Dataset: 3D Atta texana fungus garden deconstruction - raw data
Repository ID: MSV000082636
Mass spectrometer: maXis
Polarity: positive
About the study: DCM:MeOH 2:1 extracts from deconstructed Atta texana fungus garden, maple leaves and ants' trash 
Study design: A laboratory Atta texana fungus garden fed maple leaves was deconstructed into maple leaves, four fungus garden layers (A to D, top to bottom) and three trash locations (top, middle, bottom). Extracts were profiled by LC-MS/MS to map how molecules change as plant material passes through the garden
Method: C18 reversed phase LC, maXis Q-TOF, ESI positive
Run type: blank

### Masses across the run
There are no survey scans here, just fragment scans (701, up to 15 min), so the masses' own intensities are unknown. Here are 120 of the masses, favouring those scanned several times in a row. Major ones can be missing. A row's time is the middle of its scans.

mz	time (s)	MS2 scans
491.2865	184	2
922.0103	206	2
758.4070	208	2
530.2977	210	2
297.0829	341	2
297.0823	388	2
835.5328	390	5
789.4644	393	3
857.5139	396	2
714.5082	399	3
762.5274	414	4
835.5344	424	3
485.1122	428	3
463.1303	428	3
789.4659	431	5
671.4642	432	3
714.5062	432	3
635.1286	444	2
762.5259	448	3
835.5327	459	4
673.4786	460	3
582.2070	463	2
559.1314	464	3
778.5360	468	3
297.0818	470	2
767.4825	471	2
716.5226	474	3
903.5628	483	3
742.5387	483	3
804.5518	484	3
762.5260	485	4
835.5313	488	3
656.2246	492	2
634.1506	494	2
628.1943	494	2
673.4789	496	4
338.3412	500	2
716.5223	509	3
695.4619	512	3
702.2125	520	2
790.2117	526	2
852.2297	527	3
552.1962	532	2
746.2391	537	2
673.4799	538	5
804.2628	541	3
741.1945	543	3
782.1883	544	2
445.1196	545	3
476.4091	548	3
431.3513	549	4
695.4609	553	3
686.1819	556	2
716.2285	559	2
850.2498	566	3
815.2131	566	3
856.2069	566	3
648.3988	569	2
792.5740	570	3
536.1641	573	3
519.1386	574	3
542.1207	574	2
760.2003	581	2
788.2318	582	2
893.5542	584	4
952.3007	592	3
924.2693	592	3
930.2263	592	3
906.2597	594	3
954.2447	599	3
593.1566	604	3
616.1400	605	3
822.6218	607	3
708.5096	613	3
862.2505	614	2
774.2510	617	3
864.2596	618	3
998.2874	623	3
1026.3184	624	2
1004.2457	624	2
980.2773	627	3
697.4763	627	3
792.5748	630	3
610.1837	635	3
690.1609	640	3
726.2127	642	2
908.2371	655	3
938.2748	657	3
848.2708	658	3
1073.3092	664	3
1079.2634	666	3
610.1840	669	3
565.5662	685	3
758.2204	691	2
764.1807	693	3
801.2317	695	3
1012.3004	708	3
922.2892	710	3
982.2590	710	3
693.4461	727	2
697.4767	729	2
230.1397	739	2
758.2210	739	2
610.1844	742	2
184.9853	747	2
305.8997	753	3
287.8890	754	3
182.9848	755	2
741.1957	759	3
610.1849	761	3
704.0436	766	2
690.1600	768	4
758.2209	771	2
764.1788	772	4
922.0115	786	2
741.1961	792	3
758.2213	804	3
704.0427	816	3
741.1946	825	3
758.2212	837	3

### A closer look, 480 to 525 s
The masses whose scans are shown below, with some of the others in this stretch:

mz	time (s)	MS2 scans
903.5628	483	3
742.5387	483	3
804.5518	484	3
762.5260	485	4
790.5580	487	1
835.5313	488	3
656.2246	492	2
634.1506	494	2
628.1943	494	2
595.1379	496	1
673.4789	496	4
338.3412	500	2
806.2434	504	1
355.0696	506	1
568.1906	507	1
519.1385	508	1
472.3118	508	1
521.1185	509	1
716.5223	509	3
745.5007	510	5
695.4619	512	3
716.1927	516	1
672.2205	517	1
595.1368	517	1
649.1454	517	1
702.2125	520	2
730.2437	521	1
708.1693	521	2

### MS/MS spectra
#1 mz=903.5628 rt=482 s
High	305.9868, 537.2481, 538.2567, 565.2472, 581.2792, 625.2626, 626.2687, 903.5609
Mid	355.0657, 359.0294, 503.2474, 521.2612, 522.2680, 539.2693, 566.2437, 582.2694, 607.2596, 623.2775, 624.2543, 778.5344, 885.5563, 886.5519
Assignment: Ion formula probably C55H75N4O7+. A better scan would help confirm this. (p = 0.78).
Candidates for C55H74N4O7 [M+H]+, with the chance of each: C=Cc1c(C)c2cc3nc(c4c5nc(cc6[nH]c(cc1[nH]2)c(C)c6CC)C(C)=C5C(=O)OC4(O)C(=O)OC)C(CCC(=O)OCC=C(C)CCCC(C)CCCC(C)CCCC(C)C)C3C 0.10; C=Cc1c(C)c2cc3nc(c4c5nc(cc6[nH]c(cc1[nH]2)c(C)c6CC)C(C)=C5C1(O)OOC41C(=O)OC)C(CCC(=O)OCC=C(C)CCCC(C)CCCC(C)CCCC(C)C)C3C 0.05; other 0.85

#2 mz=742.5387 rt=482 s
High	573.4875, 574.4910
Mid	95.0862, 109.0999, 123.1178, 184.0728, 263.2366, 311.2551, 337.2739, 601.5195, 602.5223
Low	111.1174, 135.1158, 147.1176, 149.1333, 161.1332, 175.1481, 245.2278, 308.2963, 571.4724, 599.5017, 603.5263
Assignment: Peaks explained: 601.5195 C39H69O4+, 573.4875 C37H65O4+, 337.2739 C21H37O3+, 263.2366 C18H31O+, 184.0728 C5H15NO4P+, 95.0862 C7H11+. Composition C41H77NO8P+; not identified further. (p = 0.98) Likely class: Glycerophospholipids.

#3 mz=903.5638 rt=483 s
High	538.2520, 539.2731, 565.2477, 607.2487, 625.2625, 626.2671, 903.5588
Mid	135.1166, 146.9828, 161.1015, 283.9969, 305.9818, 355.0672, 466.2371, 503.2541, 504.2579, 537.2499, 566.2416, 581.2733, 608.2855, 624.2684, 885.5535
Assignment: Mass differences fit H2O to 885.5535. Assigned product ions: 625.2625 C35H37N4O7+, 539.2731 C30H39N2O7+, 538.2520 C29H36N3O7+. Ion formula probably C55H75N4O7+. (p = 0.61) Likely class: Tetrapyrroles and derivatives.

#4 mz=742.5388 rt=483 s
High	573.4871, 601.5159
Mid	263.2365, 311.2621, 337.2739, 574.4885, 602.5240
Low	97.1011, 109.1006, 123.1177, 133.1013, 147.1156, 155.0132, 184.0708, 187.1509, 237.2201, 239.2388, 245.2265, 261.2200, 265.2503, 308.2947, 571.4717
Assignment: Fragment formulas: 601.5159 C39H69O4+, 573.4871 C37H65O4+, 263.2365 C18H31O+. Likely formula C41H76NO8P ([M+H]+, ion C41H77NO8P+). (p = 0.91). Likely class: Glycerophospholipids.
Candidates for C41H76NO8P [M+H]+, with the chance of each: CCCCCC=CCC=CCCCCCCCC(=O)OCC(COP(=O)(O)OCCN(C)C)OC(=O)CCCCCCCC=CCCCCCC 0.09; other 0.91

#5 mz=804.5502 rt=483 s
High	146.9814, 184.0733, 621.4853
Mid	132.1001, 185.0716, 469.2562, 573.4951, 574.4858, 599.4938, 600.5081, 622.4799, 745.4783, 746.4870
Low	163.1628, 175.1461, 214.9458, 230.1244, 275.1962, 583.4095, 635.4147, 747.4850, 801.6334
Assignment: Mass differences fit C3H9N to 745.4783. Assigned ions: 745.4783 C43H70O8P+, 600.5081 C35H71NO4P+, 184.0733 C5H15NO4P+. Likely formula C46H78NO8P ([M+H]+, ion C46H79NO8P+). (p = 0.77)

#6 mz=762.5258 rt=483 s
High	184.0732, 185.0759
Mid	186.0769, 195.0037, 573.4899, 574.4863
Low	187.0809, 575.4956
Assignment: Peaks explained: 573.4899 C37H65O4+, 184.0732 C5H15NO4P+. Likely formula C40H76NO10P ([M+H]+, ion C40H77NO10P+). (p = 0.95) Likely class: Glycerophospholipids.

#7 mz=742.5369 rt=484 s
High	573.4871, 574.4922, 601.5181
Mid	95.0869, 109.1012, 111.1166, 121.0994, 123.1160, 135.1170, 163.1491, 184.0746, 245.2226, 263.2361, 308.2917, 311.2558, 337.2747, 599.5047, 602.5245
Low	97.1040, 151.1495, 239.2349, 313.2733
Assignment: Fragments: 601.5181 C39H69O4+, 573.4871 C37H65O4+, 337.2747 C21H37O3+, 263.2361 C18H31O+. Composition C41H77NO8P+; not identified further. (p = 0.98) Likely class: Glycerophospholipids.

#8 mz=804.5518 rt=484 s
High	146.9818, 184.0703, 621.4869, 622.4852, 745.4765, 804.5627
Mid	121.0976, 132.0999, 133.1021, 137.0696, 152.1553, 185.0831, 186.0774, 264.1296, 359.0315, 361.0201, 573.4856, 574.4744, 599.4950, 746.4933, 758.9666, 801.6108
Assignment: Mass differences fit C3H9N to 745.4765. Assigned ions: 745.4765 C43H70O8P+, 622.4852 C40H64NO4+, 573.4856 C37H65O4+. Composition C46H79NO8P+; not identified further.

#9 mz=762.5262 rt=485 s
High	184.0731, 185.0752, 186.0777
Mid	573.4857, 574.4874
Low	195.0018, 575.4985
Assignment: Peaks explained: 573.4857 C37H65O4+, 184.0731 C5H15NO4P+. Likely formula C40H76NO10P ([M+H]+, ion C40H77NO10P+). (p = 0.95) Likely class: Glycerophospholipids.

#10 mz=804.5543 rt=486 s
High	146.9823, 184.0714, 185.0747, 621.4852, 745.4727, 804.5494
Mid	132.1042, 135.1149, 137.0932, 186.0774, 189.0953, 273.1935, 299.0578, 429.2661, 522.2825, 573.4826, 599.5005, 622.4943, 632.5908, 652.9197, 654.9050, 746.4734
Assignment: Fragment formulas: 573.4826 C35H66NaO4+, 146.9823 C2H5NaO4P+, 137.0932 C7H14NaO+. Composition C44H80NNaO8P+; not identified further. (p = 0.98) Likely class: Glycerophospholipids.

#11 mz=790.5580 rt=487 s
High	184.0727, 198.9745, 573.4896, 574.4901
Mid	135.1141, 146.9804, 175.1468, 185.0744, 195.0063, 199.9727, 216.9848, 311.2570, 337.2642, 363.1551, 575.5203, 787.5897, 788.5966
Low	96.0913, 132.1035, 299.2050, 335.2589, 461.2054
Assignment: Assigned ions: 575.5203 C41H67O+, 311.2570 C19H35O3+, 184.0727 C5H15NO4P+. Composition C42H81NO10P+; not identified further. (p = 0.92)

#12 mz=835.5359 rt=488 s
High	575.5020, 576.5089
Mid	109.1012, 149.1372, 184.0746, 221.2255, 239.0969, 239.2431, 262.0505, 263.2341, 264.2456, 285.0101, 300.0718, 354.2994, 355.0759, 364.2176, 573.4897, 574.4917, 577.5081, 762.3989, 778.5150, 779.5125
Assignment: Likely formula C43H79O13P ([M+H]+, ion C43H80O13P+). (p = 0.79) Likely class: Glycerophospholipids. A better scan would help confirm this.

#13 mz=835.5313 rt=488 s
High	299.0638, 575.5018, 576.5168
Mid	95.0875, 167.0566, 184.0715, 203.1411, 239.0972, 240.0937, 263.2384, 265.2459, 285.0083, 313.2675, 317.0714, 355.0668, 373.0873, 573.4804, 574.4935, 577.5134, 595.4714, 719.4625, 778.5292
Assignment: Fragments: 719.4625 C41H68O8P+, 595.4714 C32H68O7P+, 575.5018 C37H67O4+. Likely formula C43H79O13P ([M+H]+, ion C43H80O13P+).

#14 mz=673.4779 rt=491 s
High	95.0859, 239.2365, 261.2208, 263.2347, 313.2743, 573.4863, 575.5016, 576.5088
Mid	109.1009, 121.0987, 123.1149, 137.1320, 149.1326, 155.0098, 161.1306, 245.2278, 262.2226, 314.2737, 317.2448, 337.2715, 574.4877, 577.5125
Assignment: Fragments: 575.5016 C37H67O4+, 573.4863 C37H65O4+, 313.2743 C19H37O3+. Likely formula C37H69O8P ([M+H]+, ion C37H70O8P+). (p = 0.94) Likely class: Glycerophospholipids.

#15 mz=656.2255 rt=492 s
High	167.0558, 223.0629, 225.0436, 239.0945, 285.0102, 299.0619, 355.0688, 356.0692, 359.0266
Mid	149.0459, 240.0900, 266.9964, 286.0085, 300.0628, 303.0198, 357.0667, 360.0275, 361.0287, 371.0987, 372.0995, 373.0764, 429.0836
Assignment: Reads as siloxane background ion. (p = 0.95)

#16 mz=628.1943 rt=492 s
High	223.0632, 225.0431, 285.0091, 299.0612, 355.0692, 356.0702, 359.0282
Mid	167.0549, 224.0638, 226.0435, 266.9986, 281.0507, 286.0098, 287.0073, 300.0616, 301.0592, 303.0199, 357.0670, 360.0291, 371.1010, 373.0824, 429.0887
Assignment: Reads as siloxane background ion. (p = 0.95)

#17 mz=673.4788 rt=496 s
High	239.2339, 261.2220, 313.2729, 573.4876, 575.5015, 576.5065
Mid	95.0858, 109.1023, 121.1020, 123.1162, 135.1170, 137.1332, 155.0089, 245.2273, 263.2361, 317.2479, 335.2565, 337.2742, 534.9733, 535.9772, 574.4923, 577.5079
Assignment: Fragment formulas: 575.5015 C37H67O4+, 573.4876 C37H65O4+, 313.2729 C19H37O3+. Likely formula C37H69O8P ([M+H]+, ion C37H70O8P+). (p = 0.93) Likely class: Glycerophospholipids.

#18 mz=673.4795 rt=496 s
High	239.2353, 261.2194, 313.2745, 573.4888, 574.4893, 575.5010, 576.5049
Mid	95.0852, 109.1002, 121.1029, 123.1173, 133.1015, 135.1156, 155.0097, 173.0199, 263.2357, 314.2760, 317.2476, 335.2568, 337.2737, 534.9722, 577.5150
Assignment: Fragment formulas: 575.5010 C37H67O4+, 313.2745 C19H37O3+. Likely formula C37H69O8P ([M+H]+, ion C37H70O8P+). (p = 0.98) Likely class: Glycerophospholipids.

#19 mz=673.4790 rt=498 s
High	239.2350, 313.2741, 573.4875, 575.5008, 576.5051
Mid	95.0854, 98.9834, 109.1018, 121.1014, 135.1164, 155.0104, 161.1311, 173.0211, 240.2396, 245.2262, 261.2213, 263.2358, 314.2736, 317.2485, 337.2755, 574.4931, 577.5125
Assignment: [M+H]+ of PA 34:2, C37H69O8P. (p = 0.95)

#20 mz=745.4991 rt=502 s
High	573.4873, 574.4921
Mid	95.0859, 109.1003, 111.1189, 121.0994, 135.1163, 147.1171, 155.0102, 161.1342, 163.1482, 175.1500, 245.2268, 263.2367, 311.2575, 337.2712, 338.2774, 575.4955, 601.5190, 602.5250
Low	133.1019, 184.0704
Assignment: Fragments: 601.5190 C39H69O4+, 573.4873 C37H65O4+, 311.2575 C19H35O3+, 263.2367 C18H31O+. Likely formula C40H73O10P ([M+H]+, ion C40H74O10P+). (p = 0.98) Likely class: Glycerophospholipids.

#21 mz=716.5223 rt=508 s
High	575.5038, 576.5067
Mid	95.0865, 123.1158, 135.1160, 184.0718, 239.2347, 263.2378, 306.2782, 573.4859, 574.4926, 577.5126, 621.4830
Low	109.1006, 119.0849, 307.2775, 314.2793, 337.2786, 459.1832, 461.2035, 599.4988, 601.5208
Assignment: Peaks explained: 575.5038 C37H67O4+, 573.4859 C37H65O4+, 263.2378 C18H31O+. Composition C39H75NO8P+; not identified further. (p = 1.00) Likely class: Glycerophospholipids.

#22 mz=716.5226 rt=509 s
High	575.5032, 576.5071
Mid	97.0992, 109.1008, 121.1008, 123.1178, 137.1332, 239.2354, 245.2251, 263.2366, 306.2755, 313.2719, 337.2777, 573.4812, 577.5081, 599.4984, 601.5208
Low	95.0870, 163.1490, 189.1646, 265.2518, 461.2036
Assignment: Fragments: 575.5032 C37H67O4+, 313.2719 C19H37O3+, 121.1008 C9H13+. phosphatidylethanolamine; PE 34:2; C39H74NO8P; [M+H]+. Sum composition; the individual chains are not resolved.

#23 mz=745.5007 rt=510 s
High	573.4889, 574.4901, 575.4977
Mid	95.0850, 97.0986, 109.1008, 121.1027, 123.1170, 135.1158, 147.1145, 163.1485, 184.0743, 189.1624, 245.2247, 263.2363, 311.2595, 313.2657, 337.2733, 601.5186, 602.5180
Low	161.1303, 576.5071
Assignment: Fragments: 601.5186 C39H69O4+, 573.4889 C37H65O4+, 263.2363 C18H31O+. Likely formula C40H73O10P ([M+H]+, ion C40H74O10P+). (p = 0.98) Likely class: Glycerophospholipids.

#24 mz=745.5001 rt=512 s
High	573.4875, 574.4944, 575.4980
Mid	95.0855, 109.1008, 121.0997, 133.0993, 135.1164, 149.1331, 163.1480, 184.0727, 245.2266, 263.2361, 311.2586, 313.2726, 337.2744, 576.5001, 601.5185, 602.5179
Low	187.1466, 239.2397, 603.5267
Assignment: Fragment formulas: 601.5185 C39H69O4+, 573.4875 C37H65O4+, 337.2744 C21H37O3+, 263.2361 C18H31O+, 109.1008 C8H13+, 95.0855 C7H11+. Likely formula C40H73O10P ([M+H]+, ion C40H74O10P+). (p = 0.97) Likely class: Glycerophospholipids.

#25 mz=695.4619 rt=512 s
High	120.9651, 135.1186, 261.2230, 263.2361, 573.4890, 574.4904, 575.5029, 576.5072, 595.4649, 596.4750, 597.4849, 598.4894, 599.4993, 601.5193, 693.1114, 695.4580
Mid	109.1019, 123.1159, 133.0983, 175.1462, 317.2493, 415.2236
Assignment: Fragment formulas: 599.4993 C37H68NaO4+, 597.4849 C37H66NaO4+, 575.5029 C35H68NaO4+. Likely formula C37H69O8P ([M+Na]+, ion C37H69NaO8P+). (p = 0.94) Likely class: Glycerophospholipids.

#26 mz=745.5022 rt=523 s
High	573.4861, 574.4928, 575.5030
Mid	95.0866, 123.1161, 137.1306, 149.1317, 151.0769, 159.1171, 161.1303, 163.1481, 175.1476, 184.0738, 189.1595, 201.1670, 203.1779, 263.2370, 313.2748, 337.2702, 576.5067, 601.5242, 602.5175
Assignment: Likely formula C40H73O10P ([M+H]+, ion C40H74O10P+). (p = 0.96) Likely class: Glycerophospholipids.

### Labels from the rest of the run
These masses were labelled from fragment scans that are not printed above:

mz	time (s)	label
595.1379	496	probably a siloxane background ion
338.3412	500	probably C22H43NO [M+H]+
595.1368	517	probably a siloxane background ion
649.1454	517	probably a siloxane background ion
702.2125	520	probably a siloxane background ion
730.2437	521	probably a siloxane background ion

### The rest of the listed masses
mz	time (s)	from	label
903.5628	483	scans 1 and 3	tentatively C55H75N4O7+
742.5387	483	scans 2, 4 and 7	probably C41H76NO8P [M+H]+
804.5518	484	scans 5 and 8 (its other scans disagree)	probably C46H78NO8P [M+H]+
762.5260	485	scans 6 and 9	probably C40H76NO10P [M+H]+
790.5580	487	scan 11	C42H81NO10P+
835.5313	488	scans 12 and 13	probably C43H79O13P [M+H]+
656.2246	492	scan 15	probably a siloxane background ion
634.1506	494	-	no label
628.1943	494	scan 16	probably a siloxane background ion
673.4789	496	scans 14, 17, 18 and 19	PA 34:2, C37H69O8P [M+H]+
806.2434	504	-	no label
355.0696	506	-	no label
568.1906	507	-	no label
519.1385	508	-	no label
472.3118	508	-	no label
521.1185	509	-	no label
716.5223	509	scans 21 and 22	PE 34:2, C39H74NO8P [M+H]+
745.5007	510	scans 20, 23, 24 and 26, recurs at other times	probably C40H73O10P [M+H]+ (perhaps background, or a peak's tail)
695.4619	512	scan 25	probably C37H69O8P [M+Na]+
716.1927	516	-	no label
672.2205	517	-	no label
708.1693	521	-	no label